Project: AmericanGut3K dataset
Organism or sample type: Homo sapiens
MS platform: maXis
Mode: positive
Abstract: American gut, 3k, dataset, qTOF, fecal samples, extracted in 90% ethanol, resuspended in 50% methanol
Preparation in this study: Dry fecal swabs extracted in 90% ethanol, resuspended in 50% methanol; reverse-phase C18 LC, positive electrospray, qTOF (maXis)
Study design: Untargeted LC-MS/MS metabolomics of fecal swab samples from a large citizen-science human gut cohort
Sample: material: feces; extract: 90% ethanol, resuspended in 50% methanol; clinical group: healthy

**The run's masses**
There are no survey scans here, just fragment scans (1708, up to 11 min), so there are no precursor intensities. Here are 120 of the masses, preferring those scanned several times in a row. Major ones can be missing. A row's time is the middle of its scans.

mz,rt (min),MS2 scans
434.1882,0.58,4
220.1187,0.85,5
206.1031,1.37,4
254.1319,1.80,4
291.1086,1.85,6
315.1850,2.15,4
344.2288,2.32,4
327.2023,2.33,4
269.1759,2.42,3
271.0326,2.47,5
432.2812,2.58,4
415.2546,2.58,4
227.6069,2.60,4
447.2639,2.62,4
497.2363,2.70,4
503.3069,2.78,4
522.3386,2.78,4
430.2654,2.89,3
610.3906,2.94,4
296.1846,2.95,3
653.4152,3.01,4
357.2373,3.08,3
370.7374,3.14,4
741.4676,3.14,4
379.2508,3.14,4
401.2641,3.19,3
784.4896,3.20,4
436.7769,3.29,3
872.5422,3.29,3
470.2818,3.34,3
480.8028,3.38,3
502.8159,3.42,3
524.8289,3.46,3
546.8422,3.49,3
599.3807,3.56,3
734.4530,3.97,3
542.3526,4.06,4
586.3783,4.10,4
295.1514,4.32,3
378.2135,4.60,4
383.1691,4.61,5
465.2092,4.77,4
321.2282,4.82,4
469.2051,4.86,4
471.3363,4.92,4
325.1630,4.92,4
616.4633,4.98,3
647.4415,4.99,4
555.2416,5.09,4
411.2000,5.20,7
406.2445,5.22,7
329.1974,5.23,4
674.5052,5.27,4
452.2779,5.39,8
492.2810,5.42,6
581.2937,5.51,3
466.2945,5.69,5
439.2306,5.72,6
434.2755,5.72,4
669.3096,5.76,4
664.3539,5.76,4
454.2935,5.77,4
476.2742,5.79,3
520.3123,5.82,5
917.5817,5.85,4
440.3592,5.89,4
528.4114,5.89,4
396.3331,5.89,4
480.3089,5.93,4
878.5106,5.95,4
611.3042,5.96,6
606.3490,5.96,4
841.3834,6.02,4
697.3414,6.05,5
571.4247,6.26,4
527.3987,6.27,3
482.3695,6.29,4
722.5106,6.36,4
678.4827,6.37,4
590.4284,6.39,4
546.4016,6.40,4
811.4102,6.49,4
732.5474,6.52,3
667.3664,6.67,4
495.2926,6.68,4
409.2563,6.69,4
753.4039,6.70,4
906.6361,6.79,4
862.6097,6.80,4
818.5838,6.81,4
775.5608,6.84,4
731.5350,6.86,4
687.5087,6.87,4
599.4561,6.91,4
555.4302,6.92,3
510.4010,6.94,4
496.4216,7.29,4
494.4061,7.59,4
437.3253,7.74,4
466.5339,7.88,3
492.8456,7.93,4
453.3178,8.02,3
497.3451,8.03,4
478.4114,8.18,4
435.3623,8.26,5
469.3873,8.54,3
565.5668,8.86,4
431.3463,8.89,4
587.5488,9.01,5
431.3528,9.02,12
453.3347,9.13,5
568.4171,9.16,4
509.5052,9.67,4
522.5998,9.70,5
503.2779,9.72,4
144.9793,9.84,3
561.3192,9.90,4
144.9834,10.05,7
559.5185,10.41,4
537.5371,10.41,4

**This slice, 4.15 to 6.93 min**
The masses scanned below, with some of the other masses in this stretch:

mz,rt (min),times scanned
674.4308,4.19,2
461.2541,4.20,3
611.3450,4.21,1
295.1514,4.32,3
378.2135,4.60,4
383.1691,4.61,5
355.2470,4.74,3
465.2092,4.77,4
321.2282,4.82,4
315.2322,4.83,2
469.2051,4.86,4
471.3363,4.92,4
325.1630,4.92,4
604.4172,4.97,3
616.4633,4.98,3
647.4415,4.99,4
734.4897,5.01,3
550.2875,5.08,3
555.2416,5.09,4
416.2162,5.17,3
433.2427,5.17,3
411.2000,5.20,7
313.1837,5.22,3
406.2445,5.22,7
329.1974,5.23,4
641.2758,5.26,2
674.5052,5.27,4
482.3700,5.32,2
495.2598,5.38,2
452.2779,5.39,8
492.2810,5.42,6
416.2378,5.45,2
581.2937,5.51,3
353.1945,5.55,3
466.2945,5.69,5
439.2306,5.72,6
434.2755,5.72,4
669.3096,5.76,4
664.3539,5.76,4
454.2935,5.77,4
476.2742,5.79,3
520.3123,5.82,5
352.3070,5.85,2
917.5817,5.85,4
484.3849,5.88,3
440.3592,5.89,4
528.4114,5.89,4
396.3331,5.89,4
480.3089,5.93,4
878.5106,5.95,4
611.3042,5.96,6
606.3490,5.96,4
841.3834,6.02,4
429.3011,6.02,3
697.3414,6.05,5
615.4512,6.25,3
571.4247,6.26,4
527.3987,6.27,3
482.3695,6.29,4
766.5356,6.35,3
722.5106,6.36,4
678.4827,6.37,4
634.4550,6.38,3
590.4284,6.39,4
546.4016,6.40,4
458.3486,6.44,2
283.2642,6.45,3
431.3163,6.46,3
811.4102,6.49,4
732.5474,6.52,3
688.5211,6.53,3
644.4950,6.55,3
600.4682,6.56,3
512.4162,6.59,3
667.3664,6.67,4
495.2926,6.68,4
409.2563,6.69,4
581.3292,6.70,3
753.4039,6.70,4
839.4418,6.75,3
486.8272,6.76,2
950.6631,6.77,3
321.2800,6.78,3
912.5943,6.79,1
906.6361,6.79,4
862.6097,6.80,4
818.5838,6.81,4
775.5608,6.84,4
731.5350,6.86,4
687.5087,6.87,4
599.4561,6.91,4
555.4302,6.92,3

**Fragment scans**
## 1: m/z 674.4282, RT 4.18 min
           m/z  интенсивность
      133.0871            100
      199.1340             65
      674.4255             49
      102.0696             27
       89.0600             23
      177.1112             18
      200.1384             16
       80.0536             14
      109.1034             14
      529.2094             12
Tentative composition C31H64NO14+. This scan alone may not settle the call.

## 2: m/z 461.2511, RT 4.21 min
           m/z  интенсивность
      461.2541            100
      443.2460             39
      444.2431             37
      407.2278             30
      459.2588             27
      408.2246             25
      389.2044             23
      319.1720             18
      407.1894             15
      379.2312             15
Tentative composition C26H37O7+. This scan alone may not settle the call. Much of the strong signal is not assigned to this ion.

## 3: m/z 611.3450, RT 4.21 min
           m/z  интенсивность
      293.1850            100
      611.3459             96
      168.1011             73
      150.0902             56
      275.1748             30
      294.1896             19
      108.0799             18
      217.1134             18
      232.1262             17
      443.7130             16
Ion C33H47N4O7+, likely [M+H]+ of C33H46N4O7; structure open. This scan alone may not settle the call.
Peaks: 108.0799 C7H10N+; 150.0902 C9H12NO+; 168.1011 C9H14NO2+; 275.1748 C16H23N2O2+; 293.1850 C16H25N2O3+; 611.3459 C33H47N4O7+ precursor

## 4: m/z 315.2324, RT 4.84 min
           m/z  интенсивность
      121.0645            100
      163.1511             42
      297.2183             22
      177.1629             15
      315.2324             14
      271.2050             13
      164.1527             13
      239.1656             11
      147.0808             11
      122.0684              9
The ion is C21H31O2+.
Peaks: 121.0645 C8H9O+; 147.0808 C10H11O+; 177.1629 C13H21+; 271.2050 C19H27O+ (C2H4O lost); 315.2324 C21H31O2+ precursor

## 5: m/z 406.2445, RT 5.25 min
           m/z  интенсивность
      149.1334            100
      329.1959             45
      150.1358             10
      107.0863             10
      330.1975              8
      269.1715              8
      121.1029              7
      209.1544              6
Tentative composition C19H36NO8+. This scan alone may not settle the call.

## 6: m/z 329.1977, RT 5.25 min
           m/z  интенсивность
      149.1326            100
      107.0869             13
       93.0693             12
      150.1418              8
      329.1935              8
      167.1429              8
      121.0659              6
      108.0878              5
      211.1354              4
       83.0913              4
Ion C17H29O6+, likely [M+H]+ of C17H28O6; structure open. This scan alone may not settle the call.
Peaks: 93.0693 C7H9+; 149.1326 C11H17+; 167.1429 C11H19O+; 329.1935 C17H29O6+ precursor

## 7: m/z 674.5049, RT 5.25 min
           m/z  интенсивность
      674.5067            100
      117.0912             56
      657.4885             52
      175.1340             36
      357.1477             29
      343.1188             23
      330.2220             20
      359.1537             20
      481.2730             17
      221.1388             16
The ion is C33H72NO12+. This scan alone may not settle the call.

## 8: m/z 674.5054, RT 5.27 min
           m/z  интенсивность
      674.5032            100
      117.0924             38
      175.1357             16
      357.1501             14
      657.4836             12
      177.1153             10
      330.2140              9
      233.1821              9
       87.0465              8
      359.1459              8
The ion is C33H72NO12+. This scan alone may not settle the call.

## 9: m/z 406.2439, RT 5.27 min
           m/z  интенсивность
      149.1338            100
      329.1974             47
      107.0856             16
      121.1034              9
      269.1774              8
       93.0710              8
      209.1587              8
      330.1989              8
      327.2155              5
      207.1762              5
Tentative composition C19H36NO8+. This scan alone may not settle the call.

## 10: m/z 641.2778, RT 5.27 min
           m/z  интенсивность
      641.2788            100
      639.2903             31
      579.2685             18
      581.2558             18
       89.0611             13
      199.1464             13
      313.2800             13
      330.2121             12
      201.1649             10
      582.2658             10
Neutral losses: C2H4O2 to 581.2558. No formula scored well. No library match.

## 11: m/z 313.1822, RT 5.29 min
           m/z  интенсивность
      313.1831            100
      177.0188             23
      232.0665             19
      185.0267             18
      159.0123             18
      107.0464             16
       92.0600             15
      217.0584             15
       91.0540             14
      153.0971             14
Tentative composition C17H29O3S+. This scan alone may not settle the call. Much of the strong signal is not assigned to this ion.

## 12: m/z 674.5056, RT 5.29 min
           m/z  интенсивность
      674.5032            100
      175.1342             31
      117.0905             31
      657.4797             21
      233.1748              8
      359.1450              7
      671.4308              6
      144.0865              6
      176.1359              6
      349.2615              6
The ion is C33H72NO12+. This scan alone may not settle the call.

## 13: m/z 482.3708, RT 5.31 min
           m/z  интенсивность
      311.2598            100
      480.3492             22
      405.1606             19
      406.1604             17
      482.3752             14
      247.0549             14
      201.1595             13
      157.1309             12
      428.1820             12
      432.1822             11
Tentative composition C24H52NO8+. This scan alone may not settle the call. Much of the strong signal is not assigned to this ion.

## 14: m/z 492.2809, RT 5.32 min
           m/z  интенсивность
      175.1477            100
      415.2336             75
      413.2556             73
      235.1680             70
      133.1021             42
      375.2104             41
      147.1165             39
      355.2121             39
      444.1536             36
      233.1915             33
Tentative composition C23H42NO10+. This scan alone may not settle the call.

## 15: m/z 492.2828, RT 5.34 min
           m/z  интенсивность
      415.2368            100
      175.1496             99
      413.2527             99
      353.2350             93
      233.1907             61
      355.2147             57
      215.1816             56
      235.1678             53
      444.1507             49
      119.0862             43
Tentative composition C23H42NO10+. This scan alone may not settle the call.

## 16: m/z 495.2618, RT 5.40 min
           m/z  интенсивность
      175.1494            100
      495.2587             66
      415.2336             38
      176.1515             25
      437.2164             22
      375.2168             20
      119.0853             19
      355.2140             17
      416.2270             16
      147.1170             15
Low-mass fragments fit 147.1170 C11H15+, 119.0853 C9H11+. No formula scored well. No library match.

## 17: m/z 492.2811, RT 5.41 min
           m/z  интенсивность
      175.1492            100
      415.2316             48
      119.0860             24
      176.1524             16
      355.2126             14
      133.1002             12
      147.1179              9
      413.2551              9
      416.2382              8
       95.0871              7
The ion is C23H42NO10+. This scan alone may not settle the call.

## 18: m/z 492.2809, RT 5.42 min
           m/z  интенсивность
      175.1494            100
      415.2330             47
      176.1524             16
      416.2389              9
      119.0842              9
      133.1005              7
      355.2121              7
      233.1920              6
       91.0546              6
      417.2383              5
The ion is C23H42NO10+. This scan alone may not settle the call.

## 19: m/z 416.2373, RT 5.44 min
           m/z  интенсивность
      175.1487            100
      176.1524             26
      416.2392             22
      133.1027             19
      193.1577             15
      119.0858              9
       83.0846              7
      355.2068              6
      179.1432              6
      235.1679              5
Ion C23H34N3O2S+, likely [M+H]+ of C23H33N3O2S; structure open.
Candidates for C23H33N3O2S [M+H]+, with the chance of each: Cc1cc(C(C)(C)C)cc(C)c1CN1CCN(c2ccc(S(N)(=O)=O)cc2)CC1: 53%; none of these: 47%
Peaks: 83.0846 C6H11+; 119.0858 C9H11+; 175.1487 C13H19+; 179.1432 C12H19O+; 193.1577 C13H21O+; 235.1679 C15H23O2+; 416.2392 C23H34N3O2S+ precursor

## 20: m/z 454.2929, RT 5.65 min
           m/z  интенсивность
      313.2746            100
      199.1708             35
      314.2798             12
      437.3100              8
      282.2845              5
Level 3: LPE 16:0 | C21H44NO7P | [M+H]+.
Peaks: 313.2746 C19H37O3+

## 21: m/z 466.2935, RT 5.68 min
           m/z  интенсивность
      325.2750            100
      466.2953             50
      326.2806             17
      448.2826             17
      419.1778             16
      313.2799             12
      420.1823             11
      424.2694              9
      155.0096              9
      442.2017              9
Lipid: LPE 17:1 (C22H44NO7P, [M+H]+).
Peaks: 155.0096 C3H8O5P+; 325.2750 C20H37O3+; 448.2826 C22H43NO6P+ (H2O lost); 466.2953 C22H45NO7P+ precursor

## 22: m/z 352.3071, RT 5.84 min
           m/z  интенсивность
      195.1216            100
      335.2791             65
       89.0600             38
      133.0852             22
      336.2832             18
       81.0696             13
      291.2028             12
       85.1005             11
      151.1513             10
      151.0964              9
Ion C18H42NO5+, likely [M+NH4]+ of C18H38O5; structure open.
Candidates for C18H38O5 [M+NH4]+, with the chance of each: 2-[2-[2-(2-decoxyethoxy)ethoxy]ethoxy]ethanol, CCCCCCCCCCOCCOCCOCCOCCO: 49%; 2-[2-[2-[2-(2-methylnonoxy)ethoxy]ethoxy]ethoxy]ethanol, CCCCCCCC(C)COCCOCCOCCOCCO: 6%; 2-[2-[2-[2-(8-methylnonoxy)ethoxy]ethoxy]ethoxy]ethanol, CC(C)CCCCCCCOCCOCCOCCOCCO: 6%; 2-[2-[2-[2-(2-propylheptoxy)ethoxy]ethoxy]ethoxy]ethanol, CCCCCC(CCC)COCCOCCOCCOCCO: 4%; none of these: 35%
Peaks: 81.0696 C6H9+; 85.1005 C6H13+; 151.0964 C6H15O4+; 195.1216 C8H19O5+; 335.2791 C18H39O5+ (NH3 lost)

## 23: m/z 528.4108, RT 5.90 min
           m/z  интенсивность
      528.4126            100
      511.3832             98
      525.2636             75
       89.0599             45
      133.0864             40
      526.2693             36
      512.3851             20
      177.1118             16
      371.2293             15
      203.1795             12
Ion C26H58NO9+, likely [M+NH4]+ of C26H54O9; structure open.
Candidates for C26H54O9 [M+NH4]+, with the chance of each: CCCCCCCCCCOCCOCCOCCOCCOCCOCCOCCOCCO: 45%; CC(C)CCCCCCCOCCOCCOCCOCCOCCOCCOCCOCCO: 5%; CCCCCC(CCC)COCCOCCOCCOCCOCCOCCOCCOCCO: 4%; none of these: 46%
Peaks: 89.0599 C4H9O2+; 203.1795 C15H23+; 511.3832 C26H55O9+ (NH3 lost); 528.4126 C26H58NO9+ precursor

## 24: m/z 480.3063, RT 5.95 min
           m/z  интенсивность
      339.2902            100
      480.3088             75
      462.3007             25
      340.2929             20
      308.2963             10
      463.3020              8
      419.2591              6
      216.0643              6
LPE 18:1, C23H46NO7P, [M+H]+; lysophosphatidylethanolamine by its class-specific fragments.
Peaks: 339.2902 C21H39O3+; 480.3088 C23H47NO7P+ precursor

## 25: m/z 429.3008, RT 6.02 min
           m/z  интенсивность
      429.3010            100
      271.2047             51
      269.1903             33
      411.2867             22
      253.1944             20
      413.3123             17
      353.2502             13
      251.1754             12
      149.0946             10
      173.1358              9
The ion is C27H41O4+.
Peaks: 253.1944 C19H25+; 269.1903 C19H25O+; 271.2047 C19H27O+; 411.2867 C27H39O3+ (H2O lost); 429.3010 C27H41O4+ precursor

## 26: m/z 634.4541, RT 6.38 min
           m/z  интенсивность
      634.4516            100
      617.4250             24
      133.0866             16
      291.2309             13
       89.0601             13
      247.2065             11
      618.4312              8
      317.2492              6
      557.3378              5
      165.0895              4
[M+NH4]+ of C33H60O10: Nonoxynol-9, CCCCCCCCCc1ccc(OCCOCCOCCOCCOCCOCCOCCOCCOCCO)cc1, or an isomer much like it.
Candidates for C33H60O10 [M+NH4]+, with the chance of each: Nonoxynol-9, CCCCCCCCCc1ccc(OCCOCCOCCOCCOCCOCCOCCOCCOCCO)cc1: 48%; CCCCCCC(C)(C)c1ccc(OCCOCCOCCOCCOCCOCCOCCOCCOCCO)cc1: 28%; CCC(C)CCC(CC)c1ccc(OCCOCCOCCOCCOCCOCCOCCOCCOCCO)cc1: 8%; none of these: 16%
Peaks: 89.0601 C4H9O2+; 247.2065 C17H27O+; 291.2309 C19H31O2+; 617.4250 C33H61O10+ (NH3 lost); 634.4516 C33H64NO10+ precursor

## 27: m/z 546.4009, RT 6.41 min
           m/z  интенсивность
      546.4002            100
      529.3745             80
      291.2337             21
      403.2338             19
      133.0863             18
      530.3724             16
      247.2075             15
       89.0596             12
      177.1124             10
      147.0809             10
Ion C29H56NO8+, likely [M+NH4]+ of C29H52O8; structure open. Likely class: Benzene and substituted derivatives.
Candidates for C29H52O8 [M+NH4]+, with the chance of each: CCCCCCC(C)(C)c1ccc(OCCOCCOCCOCCOCCOCCOCCO)cc1: 31%; CCCCCCCCCc1ccc(OCCOCCOCCOCCOCCOCCOCCO)cc1: 15%; CCC(C)CCC(CC)c1ccc(OCCOCCOCCOCCOCCOCCOCCO)cc1: 5%; CC(C)CCCCCCc1ccc(OCCOCCOCCOCCOCCOCCOCCO)cc1: 4%; none of these: 45%
Peaks: 147.0809 C10H11O+; 403.2338 C20H35O8+; 529.3745 C29H53O8+ (NH3 lost); 546.4002 C29H56NO8+ precursor

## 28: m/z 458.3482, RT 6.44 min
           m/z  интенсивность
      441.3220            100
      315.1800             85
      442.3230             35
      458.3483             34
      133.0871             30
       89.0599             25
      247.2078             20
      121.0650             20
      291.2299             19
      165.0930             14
Ion C25H48NO6+, likely [M+NH4]+ of C25H44O6; structure open.
Candidates for C25H44O6 [M+NH4]+, with the chance of each: CCCCCCC(C)(C)c1ccc(OCCOCCOCCOCCOCCO)cc1: 50%; CCCCCCCCCc1ccc(OCCOCCOCCOCCOCCO)cc1: 6%; CCC(C)CCC(CC)c1ccc(OCCOCCOCCOCCOCCO)cc1: 4%; CCCCCC(C)(CC)c1ccc(OCCOCCOCCOCCOCCO)cc1: 4%; none of these: 36%
Peaks: 121.0650 C8H9O+; 315.1800 C16H27O6+; 441.3220 C25H45O6+ (NH3 lost); 458.3483 C25H48NO6+ precursor

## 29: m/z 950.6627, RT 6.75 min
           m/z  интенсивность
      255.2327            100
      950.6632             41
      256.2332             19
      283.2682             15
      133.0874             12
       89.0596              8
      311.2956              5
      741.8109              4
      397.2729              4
[M+NH4]+ of C46H92O18; a weak lead is CCCCCCCCCCCCCC(=O)OCCOCCOCCOCCOCCOCCOCCOCCOCCOCCOCCOCCOCCOCCOCCOCCO or something close to it. This scan alone may not settle the call.
Peaks: 89.0596 C4H9O2+; 255.2327 C16H31O2+; 311.2956 C20H39O2+; 397.2729 C26H37O3+; 950.6632 C46H96NO18+ precursor

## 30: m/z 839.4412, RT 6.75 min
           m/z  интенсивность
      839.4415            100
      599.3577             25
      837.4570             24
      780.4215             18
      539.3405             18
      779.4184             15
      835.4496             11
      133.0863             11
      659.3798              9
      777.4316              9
Tentative composition C41H68NaO16+. This scan alone may not settle the call.
Peaks: 539.3405 C26H51O11+; 599.3577 C33H52NaO8+; 659.3798 C30H59O15+; 780.4215 C39H65NaO14+•; 839.4415 C41H68NaO16+ precursor

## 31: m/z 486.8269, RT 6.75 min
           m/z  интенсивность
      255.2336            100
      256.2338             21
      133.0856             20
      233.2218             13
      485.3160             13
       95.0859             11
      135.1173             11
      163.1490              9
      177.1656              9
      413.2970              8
Low-mass fragments fit 135.1173 C10H15+, 95.0859 C7H11+. No formula scored well. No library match.

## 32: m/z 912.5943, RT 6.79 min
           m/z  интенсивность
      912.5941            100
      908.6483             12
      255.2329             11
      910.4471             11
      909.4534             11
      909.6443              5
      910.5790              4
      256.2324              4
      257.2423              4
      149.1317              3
Tentative composition C49H87NO12P+. This scan alone may not settle the call.

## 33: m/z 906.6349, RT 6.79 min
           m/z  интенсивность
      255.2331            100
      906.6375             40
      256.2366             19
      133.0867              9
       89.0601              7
Tentative composition C62H84NO4+. Another ion of the same compound would help confirm this.

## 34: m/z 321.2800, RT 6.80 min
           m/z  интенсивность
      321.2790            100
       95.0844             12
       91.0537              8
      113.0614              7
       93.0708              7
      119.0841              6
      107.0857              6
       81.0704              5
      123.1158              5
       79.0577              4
The ion is C21H37O2+. This scan alone may not settle the call.

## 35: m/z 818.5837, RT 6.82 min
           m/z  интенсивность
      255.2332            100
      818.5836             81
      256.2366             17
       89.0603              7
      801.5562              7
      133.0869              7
Tentative composition C40H84NO15+. This scan alone may not settle the call.

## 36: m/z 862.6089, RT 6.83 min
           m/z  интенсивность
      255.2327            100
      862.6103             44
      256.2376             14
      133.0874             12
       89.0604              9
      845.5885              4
Likely CCCCCCCCCCCCCC(=O)OCCOCCOCCOCCOCCOCCOCCOCCOCCOCCOCCOCCOCCOCCO or a close isomer (C42H84O16, [M+NH4]+).
Peaks: 89.0604 C4H9O2+; 255.2327 C16H31O2+; 862.6103 C42H88NO16+ precursor

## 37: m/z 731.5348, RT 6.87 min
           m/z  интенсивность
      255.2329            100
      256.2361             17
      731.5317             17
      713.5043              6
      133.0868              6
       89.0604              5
Tentative composition C37H77O13+. The selected precursor is its M+2 isotope peak.

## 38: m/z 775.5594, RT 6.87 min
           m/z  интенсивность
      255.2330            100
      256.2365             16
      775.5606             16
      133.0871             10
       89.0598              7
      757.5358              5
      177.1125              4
Tentative composition C39H81O14+. The selected precursor is its M+2 isotope peak.

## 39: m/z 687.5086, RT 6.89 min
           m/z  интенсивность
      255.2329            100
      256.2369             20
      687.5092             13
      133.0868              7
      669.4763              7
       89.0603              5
Ion C35H73O12+, likely [M+H]+ of C35H72O12; structure open. The selected precursor is its M+2 isotope peak.

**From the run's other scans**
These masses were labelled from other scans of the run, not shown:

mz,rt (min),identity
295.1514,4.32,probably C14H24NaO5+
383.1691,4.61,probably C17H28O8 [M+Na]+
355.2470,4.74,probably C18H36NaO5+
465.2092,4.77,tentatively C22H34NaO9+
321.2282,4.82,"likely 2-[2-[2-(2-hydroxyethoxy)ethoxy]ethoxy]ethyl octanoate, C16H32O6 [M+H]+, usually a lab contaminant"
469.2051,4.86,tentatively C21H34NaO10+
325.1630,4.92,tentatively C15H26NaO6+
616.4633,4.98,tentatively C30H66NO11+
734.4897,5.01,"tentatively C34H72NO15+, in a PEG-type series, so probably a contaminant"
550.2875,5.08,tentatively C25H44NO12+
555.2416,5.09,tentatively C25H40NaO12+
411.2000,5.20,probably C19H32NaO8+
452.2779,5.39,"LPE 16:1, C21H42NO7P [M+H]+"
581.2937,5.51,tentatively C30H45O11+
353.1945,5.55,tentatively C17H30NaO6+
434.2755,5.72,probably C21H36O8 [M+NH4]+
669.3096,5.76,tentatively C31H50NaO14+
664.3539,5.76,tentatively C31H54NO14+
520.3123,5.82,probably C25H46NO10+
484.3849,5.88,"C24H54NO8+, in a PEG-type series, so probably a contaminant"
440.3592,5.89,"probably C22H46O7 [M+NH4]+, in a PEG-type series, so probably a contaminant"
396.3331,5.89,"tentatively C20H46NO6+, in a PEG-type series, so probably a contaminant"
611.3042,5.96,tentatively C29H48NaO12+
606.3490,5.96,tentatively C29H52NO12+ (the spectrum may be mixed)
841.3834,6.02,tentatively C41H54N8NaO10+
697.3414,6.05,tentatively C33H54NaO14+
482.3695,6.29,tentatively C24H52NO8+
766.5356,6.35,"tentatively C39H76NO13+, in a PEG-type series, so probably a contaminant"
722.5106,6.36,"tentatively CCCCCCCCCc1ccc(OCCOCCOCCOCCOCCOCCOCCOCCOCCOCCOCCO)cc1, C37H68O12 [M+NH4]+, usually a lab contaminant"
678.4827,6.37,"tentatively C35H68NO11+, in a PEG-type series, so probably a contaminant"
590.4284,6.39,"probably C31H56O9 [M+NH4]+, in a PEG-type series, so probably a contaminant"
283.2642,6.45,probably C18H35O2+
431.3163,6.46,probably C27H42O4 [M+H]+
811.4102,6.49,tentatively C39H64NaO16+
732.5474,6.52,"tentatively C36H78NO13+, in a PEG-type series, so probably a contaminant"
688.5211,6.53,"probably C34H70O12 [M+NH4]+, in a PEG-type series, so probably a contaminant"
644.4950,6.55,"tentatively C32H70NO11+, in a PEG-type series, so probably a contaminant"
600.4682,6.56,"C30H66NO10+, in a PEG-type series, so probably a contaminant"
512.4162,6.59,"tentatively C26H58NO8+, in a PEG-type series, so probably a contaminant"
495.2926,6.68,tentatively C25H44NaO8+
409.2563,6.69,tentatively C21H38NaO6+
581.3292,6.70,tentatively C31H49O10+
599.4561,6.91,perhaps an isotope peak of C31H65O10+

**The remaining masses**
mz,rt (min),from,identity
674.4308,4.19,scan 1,"tentatively C31H64NO14+, in a PEG-type series, so probably a contaminant"
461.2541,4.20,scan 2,tentatively C26H37O7+ (the spectrum may be mixed)
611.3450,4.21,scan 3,probably C33H46N4O7 [M+H]+
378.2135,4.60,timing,probably [M+NH4]+ of the molecule that gives 383.1691 (C17H28O8)
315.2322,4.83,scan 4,C21H31O2+
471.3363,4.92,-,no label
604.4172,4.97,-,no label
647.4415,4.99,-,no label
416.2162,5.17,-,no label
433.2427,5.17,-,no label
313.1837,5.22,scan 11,tentatively C17H29O3S+ (the spectrum may be mixed)
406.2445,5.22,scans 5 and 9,tentatively C19H36NO8+
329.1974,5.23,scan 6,probably C17H28O6 [M+H]+
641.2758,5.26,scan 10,no label
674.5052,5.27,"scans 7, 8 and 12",probably C33H72NO12+
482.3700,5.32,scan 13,tentatively C24H52NO8+ (the spectrum may be mixed)
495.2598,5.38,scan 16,no label
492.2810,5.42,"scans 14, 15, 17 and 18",tentatively C23H42NO10+
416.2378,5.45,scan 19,probably C23H33N3O2S [M+H]+
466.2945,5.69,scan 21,"LPE 17:1, C22H44NO7P [M+H]+"
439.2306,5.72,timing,probably [M+Na]+ of the molecule that gives 434.2755 (C21H36O8)
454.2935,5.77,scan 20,"LPE 16:0, C21H44NO7P [M+H]+"
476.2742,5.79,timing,probably [M+Na]+ of the molecule that gives 454.2935 (LPE 16:0)
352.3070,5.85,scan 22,"probably C18H38O5 [M+NH4]+, in a PEG-type series, so probably a contaminant"
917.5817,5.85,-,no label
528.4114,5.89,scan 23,"probably C26H54O9 [M+NH4]+, in a PEG-type series, so probably a contaminant"
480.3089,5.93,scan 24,"LPE 18:1, C23H46NO7P [M+H]+"
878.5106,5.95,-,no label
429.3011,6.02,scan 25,C27H41O4+
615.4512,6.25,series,"likely a PEG-type polymer or detergent, in a series with steps of C2H4O"
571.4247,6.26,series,"likely a PEG-type polymer or detergent, in a series with steps of C2H4O"
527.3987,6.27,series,"likely a PEG-type polymer or detergent, in a series with steps of C2H4O"
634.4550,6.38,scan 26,"Nonoxynol-9 or an isomer, C33H60O10 [M+NH4]+, usually a lab contaminant"
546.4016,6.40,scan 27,"probably C29H52O8 [M+NH4]+, in a PEG-type series, so probably a contaminant"
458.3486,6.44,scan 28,"probably C25H44O6 [M+NH4]+, in a PEG-type series, so probably a contaminant"
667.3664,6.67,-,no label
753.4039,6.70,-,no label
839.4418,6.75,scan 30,tentatively C41H68NaO16+
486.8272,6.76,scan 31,no label
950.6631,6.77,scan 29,"tentatively CCCCCCCCCCCCCC(=O)OCCOCCOCCOCCOCCOCCOCCOCCOCCOCCOCCOCCOCCOCCOCCOCCO or an isomer, C46H92O18 [M+NH4]+, usually a lab contaminant"
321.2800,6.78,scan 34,probably C21H37O2+
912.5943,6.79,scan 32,tentatively C49H87NO12P+
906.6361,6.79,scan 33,tentatively C62H84NO4+
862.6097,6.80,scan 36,"likely CCCCCCCCCCCCCC(=O)OCCOCCOCCOCCOCCOCCOCCOCCOCCOCCOCCOCCOCCOCCO or an isomer, C42H84O16 [M+NH4]+, usually a lab contaminant"
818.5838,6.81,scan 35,tentatively C40H84NO15+
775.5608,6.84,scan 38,perhaps an isotope peak of C39H81O14+
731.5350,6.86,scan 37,perhaps an isotope peak of C37H77O13+
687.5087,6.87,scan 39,perhaps an isotope peak of C35H73O12+
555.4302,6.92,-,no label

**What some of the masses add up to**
- At 4.61 min, 2 masses probably come from one molecule, C17H28O8: 383.1691 [M+Na]+ and 378.2135 [M+NH4]+.
- At 5.72 min, 2 masses probably come from one molecule, C21H36O8: 434.2755 [M+NH4]+ and 439.2306 [M+Na]+.
- At 5.77 min, 2 masses probably come from one molecule, LPE 16:0 (C21H44NO7P): 454.2935 [M+H]+ and 476.2742 [M+Na]+.